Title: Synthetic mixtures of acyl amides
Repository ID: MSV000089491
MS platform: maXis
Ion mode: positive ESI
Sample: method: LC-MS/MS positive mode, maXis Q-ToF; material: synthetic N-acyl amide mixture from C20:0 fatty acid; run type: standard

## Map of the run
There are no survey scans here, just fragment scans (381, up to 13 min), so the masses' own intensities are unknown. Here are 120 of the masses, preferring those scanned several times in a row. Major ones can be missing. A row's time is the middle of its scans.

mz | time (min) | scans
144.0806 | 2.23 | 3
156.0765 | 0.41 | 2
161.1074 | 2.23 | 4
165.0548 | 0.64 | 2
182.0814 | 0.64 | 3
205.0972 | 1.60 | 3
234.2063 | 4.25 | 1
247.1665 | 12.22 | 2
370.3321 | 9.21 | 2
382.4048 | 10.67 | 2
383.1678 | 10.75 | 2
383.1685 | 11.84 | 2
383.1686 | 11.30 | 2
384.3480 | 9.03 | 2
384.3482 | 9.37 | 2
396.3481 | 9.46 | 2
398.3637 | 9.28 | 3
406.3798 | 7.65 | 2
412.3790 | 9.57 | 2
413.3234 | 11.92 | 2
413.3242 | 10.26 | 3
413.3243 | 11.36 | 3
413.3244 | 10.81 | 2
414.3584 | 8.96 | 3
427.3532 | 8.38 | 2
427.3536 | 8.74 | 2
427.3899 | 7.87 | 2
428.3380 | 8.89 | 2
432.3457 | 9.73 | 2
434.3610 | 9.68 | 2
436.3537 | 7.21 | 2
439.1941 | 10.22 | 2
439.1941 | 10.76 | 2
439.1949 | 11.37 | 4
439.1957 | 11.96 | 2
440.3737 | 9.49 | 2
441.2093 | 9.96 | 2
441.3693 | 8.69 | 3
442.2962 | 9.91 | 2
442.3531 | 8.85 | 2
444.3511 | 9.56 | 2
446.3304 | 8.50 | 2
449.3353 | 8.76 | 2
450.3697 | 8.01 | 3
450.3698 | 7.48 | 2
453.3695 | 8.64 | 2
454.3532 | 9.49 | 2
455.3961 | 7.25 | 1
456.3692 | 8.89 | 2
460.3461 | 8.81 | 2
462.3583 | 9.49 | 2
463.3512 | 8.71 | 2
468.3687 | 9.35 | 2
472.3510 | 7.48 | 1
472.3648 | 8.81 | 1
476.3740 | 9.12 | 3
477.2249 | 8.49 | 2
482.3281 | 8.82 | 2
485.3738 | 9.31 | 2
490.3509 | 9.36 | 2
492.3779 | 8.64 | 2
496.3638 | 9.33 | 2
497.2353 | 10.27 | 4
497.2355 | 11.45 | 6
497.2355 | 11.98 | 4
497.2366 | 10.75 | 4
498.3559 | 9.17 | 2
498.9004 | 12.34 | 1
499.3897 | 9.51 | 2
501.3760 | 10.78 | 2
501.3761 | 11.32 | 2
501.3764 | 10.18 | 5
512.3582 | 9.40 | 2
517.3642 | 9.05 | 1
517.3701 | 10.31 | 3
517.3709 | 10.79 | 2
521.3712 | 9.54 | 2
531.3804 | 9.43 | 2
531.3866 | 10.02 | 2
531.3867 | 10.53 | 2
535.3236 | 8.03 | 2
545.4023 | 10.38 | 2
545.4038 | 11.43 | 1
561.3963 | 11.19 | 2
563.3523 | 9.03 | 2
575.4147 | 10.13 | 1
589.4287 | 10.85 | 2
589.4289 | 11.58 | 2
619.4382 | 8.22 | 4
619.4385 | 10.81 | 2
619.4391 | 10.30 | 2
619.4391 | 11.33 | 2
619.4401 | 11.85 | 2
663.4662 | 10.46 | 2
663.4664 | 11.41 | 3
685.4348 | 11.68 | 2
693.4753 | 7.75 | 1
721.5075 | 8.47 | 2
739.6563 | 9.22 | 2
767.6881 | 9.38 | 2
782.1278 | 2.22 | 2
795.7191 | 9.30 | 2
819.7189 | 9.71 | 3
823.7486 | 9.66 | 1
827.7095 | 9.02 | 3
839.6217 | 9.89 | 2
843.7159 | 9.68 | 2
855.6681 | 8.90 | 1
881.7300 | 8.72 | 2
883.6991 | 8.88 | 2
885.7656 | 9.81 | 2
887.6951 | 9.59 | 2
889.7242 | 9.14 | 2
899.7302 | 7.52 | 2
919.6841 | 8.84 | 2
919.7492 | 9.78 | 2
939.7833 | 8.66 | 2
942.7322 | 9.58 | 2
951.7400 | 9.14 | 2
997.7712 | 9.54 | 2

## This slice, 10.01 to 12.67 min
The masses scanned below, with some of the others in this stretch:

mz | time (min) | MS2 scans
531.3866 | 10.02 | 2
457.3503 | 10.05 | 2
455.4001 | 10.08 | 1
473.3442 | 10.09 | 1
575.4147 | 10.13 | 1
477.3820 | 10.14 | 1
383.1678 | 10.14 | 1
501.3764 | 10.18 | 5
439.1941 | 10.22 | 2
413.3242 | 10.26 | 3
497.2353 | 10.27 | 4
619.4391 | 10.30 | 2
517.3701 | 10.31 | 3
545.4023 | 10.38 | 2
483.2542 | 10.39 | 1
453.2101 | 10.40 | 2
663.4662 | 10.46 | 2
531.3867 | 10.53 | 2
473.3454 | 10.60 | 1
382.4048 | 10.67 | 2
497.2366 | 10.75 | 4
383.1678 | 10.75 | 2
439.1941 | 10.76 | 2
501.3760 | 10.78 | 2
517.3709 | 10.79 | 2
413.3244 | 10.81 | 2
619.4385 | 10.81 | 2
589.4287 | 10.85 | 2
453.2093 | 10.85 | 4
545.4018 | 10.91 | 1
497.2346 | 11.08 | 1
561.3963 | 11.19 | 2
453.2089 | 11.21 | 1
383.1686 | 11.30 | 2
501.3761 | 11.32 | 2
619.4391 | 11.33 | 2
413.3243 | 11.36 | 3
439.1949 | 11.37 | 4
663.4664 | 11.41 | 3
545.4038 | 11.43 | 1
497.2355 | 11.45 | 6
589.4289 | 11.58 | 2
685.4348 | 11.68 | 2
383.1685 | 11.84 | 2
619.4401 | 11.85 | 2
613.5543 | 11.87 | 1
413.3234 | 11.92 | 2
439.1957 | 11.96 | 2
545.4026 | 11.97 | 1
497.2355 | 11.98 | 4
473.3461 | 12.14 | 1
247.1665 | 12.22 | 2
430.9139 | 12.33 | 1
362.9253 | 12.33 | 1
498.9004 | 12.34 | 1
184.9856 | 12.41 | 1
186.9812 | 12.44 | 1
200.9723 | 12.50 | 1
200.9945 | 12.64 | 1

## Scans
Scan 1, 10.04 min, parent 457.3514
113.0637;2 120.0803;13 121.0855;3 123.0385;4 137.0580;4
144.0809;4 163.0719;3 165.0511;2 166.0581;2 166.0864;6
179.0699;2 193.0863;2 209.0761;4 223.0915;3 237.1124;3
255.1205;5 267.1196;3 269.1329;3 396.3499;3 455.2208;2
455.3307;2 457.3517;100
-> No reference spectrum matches. No formula scored well. By mass alone: 166.0864 C9H12NO2+, 144.0809 C10H10N+, 120.0803 C8H10N+.

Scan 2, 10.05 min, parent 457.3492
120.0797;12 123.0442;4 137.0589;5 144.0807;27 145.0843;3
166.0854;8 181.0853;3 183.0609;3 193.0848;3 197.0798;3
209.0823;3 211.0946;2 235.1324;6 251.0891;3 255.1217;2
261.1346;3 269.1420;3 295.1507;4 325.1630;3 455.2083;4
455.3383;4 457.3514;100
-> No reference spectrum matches. No formula scored well. By mass alone: 144.0807 C10H10N+.

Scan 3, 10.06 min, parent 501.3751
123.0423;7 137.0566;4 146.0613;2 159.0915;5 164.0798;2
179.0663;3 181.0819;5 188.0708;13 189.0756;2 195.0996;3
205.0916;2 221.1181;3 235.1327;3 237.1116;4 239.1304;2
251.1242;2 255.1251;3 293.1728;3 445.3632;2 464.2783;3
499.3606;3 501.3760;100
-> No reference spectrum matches. No formula scored well. By mass alone: 159.0915 C10H11N2+.

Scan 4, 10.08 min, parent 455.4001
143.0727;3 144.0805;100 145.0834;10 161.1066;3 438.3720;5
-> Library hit: tryptamine-C20:0; C30H50N2O; [M+H]+; CCCCCCCCCCCCCCCCCCCC(=O)NCCc1c[nH]c2ccccc12. Chain, branch and double-bond positions are not determined. Class: Organoheterocyclic compounds > Indoles and derivatives.
Peak assignments: 144.0805 C10H10N+; 161.1066 C10H13N2+; 438.3720 C30H48NO+ (loss of NH3)

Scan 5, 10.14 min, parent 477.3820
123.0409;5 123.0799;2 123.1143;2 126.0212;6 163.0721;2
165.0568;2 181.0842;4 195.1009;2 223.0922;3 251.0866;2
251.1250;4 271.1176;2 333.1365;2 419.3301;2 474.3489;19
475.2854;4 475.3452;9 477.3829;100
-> Comes out with scan 4, and the two masses fit one molecule, C30H50N2O, as [M+H]+ there and [M+Na]+ here. The ion is then C30H50N2NaO+.

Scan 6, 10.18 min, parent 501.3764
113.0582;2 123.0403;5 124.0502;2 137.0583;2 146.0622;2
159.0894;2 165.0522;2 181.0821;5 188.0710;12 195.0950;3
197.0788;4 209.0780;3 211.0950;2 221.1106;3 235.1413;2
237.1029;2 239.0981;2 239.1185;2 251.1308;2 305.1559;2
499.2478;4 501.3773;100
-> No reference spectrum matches. No formula scored well. By mass alone: 124.0502 C5H6N3O+.

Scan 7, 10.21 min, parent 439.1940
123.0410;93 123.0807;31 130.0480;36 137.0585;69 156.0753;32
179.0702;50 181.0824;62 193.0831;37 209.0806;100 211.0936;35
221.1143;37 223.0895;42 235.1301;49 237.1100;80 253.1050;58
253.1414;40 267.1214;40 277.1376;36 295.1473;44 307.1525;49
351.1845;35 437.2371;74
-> Best ion formula, uncertain: C20H32NaO9+. (p = 0.54).
Peak assignments: 123.0807 C8H11O+; 137.0585 C8H9O2+; 179.0702 C10H11O3+; 181.0824 C8H14NaO3+; 193.0831 C9H14NaO3+; 209.0806 C11H13O4+; 211.0936 C9H16NaO4+; 221.1143 C11H18NaO3+; 235.1301 C12H20NaO3+; 237.1100 C11H18NaO4+; 253.1050 C11H18NaO5+; 253.1414 C12H22NaO4+; 267.1214 C14H19O5+; 307.1525 C17H23O5+

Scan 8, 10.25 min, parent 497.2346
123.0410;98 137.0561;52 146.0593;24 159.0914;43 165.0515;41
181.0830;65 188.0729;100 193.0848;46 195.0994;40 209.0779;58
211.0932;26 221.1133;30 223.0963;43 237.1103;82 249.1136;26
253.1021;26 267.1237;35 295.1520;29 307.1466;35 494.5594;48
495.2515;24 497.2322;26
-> Best ion formula, uncertain: C23H38NaO10+. A better scan would help confirm this. (p = 0.62).
Peak assignments: 137.0561 C6H10NaO2+; 165.0515 C7H10NaO3+; 181.0830 C8H14NaO3+; 193.0848 C11H13O3+; 195.0994 C9H16NaO3+; 209.0779 C9H14NaO4+; 211.0932 C9H16NaO4+; 223.0963 C12H15O4+; 237.1103 C11H18NaO4+; 295.1520 C14H24NaO5+; 497.2322 C23H38NaO10+ precursor

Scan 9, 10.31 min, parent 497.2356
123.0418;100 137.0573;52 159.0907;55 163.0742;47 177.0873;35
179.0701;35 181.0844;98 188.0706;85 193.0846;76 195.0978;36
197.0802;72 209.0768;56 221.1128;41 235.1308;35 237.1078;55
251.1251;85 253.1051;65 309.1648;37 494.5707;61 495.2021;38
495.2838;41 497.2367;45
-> Likely formula C23H38O10 ([M+Na]+, ion C23H38NaO10+). A better scan would help confirm this. (p = 0.73).
Peak assignments: 137.0573 C6H10NaO2+; 163.0742 C10H11O2+; 179.0701 C10H11O3+; 193.0846 C11H13O3+; 197.0802 C10H13O4+; 235.1308 C12H20NaO3+; 251.1251 C12H20NaO4+; 253.1051 C11H18NaO5+; 497.2367 C23H38NaO10+ precursor

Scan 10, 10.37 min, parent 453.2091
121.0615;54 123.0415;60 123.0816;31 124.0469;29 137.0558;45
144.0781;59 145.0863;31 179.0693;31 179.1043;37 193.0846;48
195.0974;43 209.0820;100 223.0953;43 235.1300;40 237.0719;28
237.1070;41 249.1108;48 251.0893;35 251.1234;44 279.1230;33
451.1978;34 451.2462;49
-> Best ion formula, uncertain: C21H34NaO9+. A better scan would help confirm this.

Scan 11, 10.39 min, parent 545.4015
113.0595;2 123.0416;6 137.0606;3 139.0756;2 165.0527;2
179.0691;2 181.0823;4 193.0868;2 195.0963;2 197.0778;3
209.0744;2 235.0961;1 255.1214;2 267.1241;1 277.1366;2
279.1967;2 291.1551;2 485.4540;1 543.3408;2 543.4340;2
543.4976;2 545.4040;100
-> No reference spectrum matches. No formula scored well. By mass alone: 139.0756 C8H11O2+, 113.0595 C6H9O2+.

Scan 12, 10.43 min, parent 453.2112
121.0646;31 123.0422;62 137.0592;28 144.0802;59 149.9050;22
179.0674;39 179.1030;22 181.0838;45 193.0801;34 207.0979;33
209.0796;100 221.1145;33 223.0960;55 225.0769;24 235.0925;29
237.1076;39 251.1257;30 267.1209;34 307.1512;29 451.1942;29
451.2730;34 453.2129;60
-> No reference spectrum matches. No formula scored well. Precursor loses C6H10O4 to 307.1512. By mass alone: 144.0802 C10H10N+, 121.0646 C8H9O+.

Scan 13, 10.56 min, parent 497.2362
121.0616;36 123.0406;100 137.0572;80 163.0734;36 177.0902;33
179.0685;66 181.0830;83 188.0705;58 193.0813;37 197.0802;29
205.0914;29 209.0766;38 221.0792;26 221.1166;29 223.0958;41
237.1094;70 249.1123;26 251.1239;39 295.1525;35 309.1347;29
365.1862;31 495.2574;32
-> Best ion formula, uncertain: C23H38NaO10+. (p = 0.67).
Peak assignments: 121.0616 C6H10NaO+; 137.0572 C6H10NaO2+; 163.0734 C8H12NaO2+; 177.0902 C11H13O2+; 179.0685 C8H12NaO3+; 181.0830 C8H14NaO3+; 197.0802 C10H13O4+; 221.1166 C13H17O3+; 223.0958 C12H15O4+; 237.1094 C11H18NaO4+; 249.1123 C14H17O4+

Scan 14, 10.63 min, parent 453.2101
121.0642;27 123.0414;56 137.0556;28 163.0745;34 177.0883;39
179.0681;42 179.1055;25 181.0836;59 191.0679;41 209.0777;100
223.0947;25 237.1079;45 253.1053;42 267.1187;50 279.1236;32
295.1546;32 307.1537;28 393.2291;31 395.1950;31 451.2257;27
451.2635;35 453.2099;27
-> Best ion formula, uncertain: C21H34NaO9+. (p = 0.56).
Peak assignments: 121.0642 C8H9O+; 163.0745 C10H11O2+; 177.0883 C9H14NaO2+; 179.0681 C8H12NaO3+; 179.1055 C11H15O2+; 181.0836 C8H14NaO3+; 191.0679 C9H12NaO3+; 209.0777 C9H14NaO4+; 223.0947 C10H16NaO4+; 307.1537 C17H23O5+; 453.2099 C21H34NaO9+ precursor

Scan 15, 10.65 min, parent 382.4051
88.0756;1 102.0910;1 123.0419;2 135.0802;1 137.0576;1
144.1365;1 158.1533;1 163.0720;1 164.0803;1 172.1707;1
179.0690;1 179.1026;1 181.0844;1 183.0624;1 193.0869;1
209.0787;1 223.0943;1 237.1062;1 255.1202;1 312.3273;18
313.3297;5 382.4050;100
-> Ion formula C25H52NO+; adduct and structure open.

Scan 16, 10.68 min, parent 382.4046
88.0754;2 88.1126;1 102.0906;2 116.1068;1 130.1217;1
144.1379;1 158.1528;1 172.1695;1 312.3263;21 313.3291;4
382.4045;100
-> [M+H]+ of C25H51NO; probably amylamine-C20:0, CCCCCCCCCCCCCCCCCCCC(=O)NCCCCC or a near isomer. (p = 0.82). Likely class: Fatty Acyls.
Ranked candidates for C25H51NO [M+H]+: amylamine-C20:0, CCCCCCCCCCCCCCCCCCCC(=O)NCCCCC (23%); CCCCCCCCCCCCCCCCCCCC(=O)NCC(C)CC (in silico) (5%); CCCCCCCCCCCCCCCCCCCC(=O)NCCC(C)C (in silico) (3%); none of these (69%)
Peak assignments: 88.0754 C4H10NO+; 102.0906 C5H12NO+; 158.1528 C9H20NO+; 312.3263 C20H42NO+ (loss of C5H10); 382.4045 C25H52NO+ precursor

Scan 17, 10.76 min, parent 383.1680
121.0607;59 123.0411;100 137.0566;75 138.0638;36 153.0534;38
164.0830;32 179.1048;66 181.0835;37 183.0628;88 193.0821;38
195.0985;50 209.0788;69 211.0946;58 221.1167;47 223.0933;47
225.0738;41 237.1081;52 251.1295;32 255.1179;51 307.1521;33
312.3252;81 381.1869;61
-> Likely formula C17H28O8 ([M+Na]+, ion C17H28NaO8+). A better scan would help confirm this. (p = 0.83).
Peak assignments: 137.0566 C6H10NaO2+; 153.0534 C8H9O3+; 164.0830 C10H12O2+•; 179.1048 C9H16NaO2+; 181.0835 C8H14NaO3+; 183.0628 C7H12NaO4+; 195.0985 C9H16NaO3+; 209.0788 C9H14NaO4+; 211.0946 C9H16NaO4+; 221.1167 C13H17O3+; 223.0933 C10H16NaO4+; 225.0738 C9H14NaO5+; 307.1521 C15H24NaO5+ (loss of C2H4O3)

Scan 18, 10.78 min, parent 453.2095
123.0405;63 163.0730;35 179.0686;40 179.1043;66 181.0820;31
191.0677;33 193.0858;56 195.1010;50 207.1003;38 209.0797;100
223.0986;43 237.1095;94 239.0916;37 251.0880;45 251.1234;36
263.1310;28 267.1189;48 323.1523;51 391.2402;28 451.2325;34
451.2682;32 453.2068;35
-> Likely formula C21H34O9 ([M+Na]+, ion C21H34NaO9+). (p = 0.72).
Peak assignments: 163.0730 C8H12NaO2+; 179.1043 C9H16NaO2+; 191.0677 C9H12NaO3+; 193.0858 C11H13O3+; 195.1010 C11H15O3+; 207.1003 C12H15O3+; 209.0797 C11H13O4+; 237.1095 C11H18NaO4+; 239.0916 C12H15O5+; 251.0880 C11H16NaO5+; 267.1189 C12H20NaO5+; 453.2068 C21H34NaO9+ precursor

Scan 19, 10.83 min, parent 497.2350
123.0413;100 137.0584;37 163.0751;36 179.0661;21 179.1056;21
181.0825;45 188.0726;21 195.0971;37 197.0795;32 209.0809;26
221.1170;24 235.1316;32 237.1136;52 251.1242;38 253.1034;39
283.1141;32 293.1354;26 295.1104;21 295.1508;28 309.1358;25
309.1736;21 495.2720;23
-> Likely formula C23H38O10 ([M+Na]+, ion C23H38NaO10+). A better scan would help confirm this. (p = 0.74).
Peak assignments: 163.0751 C10H11O2+; 179.1056 C11H15O2+; 181.0825 C8H14NaO3+; 197.0795 C10H13O4+; 209.0809 C11H13O4+; 221.1170 C13H17O3+; 235.1316 C14H19O3+; 251.1242 C12H20NaO4+; 253.1034 C11H18NaO5+; 283.1141 C12H20NaO6+; 293.1354 C14H22NaO5+; 295.1508 C14H24NaO5+

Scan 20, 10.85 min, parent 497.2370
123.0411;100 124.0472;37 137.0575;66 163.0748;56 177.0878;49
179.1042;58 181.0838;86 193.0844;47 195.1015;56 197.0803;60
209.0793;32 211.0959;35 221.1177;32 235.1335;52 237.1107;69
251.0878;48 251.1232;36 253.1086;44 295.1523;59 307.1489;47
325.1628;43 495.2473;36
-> Likely formula C23H38O10 ([M+Na]+, ion C23H38NaO10+). A better scan would help confirm this. (p = 0.85).
Peak assignments: 137.0575 C6H10NaO2+; 163.0748 C10H11O2+; 177.0878 C9H14NaO2+; 179.1042 C9H16NaO2+; 181.0838 C8H14NaO3+; 195.1015 C11H15O3+; 197.0803 C10H13O4+; 211.0959 C11H15O4+; 221.1177 C13H17O3+; 251.0878 C11H16NaO5+

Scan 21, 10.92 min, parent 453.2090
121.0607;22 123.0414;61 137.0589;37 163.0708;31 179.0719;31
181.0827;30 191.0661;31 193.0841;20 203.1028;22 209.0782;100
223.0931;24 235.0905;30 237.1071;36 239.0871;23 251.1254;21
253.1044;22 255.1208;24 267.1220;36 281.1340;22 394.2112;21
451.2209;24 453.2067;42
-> Best ion formula, uncertain: C21H34NaO9+. A better scan would help confirm this.

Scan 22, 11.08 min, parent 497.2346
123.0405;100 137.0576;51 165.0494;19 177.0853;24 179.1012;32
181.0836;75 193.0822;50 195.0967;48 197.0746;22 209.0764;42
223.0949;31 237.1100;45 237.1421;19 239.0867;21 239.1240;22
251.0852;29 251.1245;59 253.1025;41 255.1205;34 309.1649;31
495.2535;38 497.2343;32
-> Best ion formula, uncertain: C23H38NaO10+. A better scan would help confirm this.

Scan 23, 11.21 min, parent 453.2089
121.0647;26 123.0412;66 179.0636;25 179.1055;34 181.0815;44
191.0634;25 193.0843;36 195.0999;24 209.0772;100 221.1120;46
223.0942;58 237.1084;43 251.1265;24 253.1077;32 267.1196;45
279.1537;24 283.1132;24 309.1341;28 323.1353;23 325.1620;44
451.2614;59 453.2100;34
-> Best ion formula, uncertain: C21H34NaO9+. A better scan would help confirm this.

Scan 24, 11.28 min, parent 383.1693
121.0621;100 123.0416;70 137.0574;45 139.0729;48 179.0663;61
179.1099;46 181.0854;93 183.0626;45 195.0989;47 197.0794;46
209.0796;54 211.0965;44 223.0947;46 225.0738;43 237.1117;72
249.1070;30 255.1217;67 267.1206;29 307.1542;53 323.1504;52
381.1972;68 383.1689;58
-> Likely formula C17H28O8 ([M+Na]+, ion C17H28NaO8+). (p = 0.84).
Peak assignments: 121.0621 C6H10NaO+; 137.0574 C6H10NaO2+; 139.0729 C6H12NaO2+; 181.0854 C10H13O3+; 183.0626 C7H12NaO4+; 195.0989 C9H16NaO3+; 209.0796 C11H13O4+; 211.0965 C11H15O4+; 225.0738 C9H14NaO5+; 237.1117 C13H17O4+; 255.1217 C13H19O5+; 267.1206 C12H20NaO5+; 307.1542 C17H23O5+; 383.1689 C17H28NaO8+ precursor

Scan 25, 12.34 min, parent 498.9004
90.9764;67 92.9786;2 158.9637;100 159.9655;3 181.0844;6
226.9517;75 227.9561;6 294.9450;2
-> Likely salt cluster ion. (p = 0.96)

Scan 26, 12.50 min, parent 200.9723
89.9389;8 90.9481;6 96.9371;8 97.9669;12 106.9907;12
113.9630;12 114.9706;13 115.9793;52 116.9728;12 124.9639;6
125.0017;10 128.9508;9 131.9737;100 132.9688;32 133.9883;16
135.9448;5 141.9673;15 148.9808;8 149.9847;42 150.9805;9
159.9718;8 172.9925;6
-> Likely inorganic or metal-containing ion. (p = 0.80)

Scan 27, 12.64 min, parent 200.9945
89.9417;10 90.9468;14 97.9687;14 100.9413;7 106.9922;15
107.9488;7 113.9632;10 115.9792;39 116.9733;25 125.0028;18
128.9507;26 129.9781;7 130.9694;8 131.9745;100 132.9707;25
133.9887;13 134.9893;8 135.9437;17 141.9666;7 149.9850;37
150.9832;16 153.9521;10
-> Likely inorganic or metal-containing ion. (p = 0.80)

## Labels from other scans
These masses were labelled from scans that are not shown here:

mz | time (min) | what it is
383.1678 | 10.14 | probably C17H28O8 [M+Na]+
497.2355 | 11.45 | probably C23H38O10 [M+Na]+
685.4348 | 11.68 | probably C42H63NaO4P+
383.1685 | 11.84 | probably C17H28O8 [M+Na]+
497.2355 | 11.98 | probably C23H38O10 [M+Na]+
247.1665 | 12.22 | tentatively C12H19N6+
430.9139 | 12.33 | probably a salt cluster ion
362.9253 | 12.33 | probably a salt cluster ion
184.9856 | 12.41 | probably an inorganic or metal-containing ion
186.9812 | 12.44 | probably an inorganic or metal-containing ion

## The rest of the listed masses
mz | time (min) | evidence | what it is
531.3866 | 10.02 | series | likely a PEG-type polymer or detergent, one of a series with steps of C2H4O
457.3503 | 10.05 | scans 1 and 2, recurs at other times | unlabelled (perhaps background, or a peak's tail)
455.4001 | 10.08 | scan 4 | putatively tryptamine-C20:0 or an isomer, C30H50N2O [M+H]+
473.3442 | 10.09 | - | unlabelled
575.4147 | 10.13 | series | likely a PEG-type polymer or detergent, one of a series with steps of C2H4O
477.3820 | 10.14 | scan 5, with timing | probably [M+Na]+ of the molecule that gives 455.4001 (putatively tryptamine-C20:0 or an isomer)
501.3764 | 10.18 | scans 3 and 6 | unlabelled
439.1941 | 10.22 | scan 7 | tentatively C20H32NaO9+
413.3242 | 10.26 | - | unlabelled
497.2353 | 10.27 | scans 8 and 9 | probably C23H38O10 [M+Na]+
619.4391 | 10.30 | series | likely a PEG-type polymer or detergent, one of a series with steps of C2H4O
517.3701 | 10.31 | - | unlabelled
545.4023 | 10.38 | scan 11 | unlabelled
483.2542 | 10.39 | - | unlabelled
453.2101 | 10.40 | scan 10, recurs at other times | tentatively C21H34NaO9+ (perhaps background, or a peak's tail)
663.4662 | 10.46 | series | likely a PEG-type polymer or detergent, one of a series with steps of C2H4O
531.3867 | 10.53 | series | likely a PEG-type polymer or detergent, one of a series with steps of C2H4O
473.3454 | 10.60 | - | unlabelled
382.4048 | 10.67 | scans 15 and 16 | likely amylamine-C20:0 or an isomer, C25H51NO [M+H]+
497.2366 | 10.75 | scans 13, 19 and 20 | probably C23H38O10 [M+Na]+
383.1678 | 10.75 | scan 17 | probably C17H28O8 [M+Na]+
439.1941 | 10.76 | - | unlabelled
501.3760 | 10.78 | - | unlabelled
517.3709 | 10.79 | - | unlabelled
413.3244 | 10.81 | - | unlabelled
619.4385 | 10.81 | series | likely a PEG-type polymer or detergent, one of a series with steps of C2H4O
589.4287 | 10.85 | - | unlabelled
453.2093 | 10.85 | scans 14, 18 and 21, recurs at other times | probably C21H34O9 [M+Na]+ (perhaps background, or a peak's tail)
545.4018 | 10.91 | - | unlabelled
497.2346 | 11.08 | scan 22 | tentatively C23H38NaO10+
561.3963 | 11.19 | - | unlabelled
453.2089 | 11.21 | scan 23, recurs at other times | tentatively C21H34NaO9+ (perhaps background, or a peak's tail)
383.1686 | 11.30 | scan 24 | probably C17H28O8 [M+Na]+
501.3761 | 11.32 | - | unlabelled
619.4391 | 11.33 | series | likely a PEG-type polymer or detergent, one of a series with steps of C2H4O
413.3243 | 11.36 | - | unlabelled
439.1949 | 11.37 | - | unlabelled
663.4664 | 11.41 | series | likely a PEG-type polymer or detergent, one of a series with steps of C2H4O
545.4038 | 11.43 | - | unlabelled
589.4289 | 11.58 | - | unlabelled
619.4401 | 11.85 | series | likely a PEG-type polymer or detergent, one of a series with steps of C2H4O
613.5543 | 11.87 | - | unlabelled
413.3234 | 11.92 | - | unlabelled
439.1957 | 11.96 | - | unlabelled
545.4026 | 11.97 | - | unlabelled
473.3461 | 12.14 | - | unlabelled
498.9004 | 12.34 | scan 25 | probably a salt cluster ion
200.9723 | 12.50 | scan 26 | probably an inorganic or metal-containing ion
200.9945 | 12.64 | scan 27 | probably an inorganic or metal-containing ion

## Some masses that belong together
- At 10.08 min, 2 masses probably come from one molecule, putatively tryptamine-C20:0 or an isomer (C30H50N2O): 455.4001 [M+H]+ and 477.3820 [M+Na]+.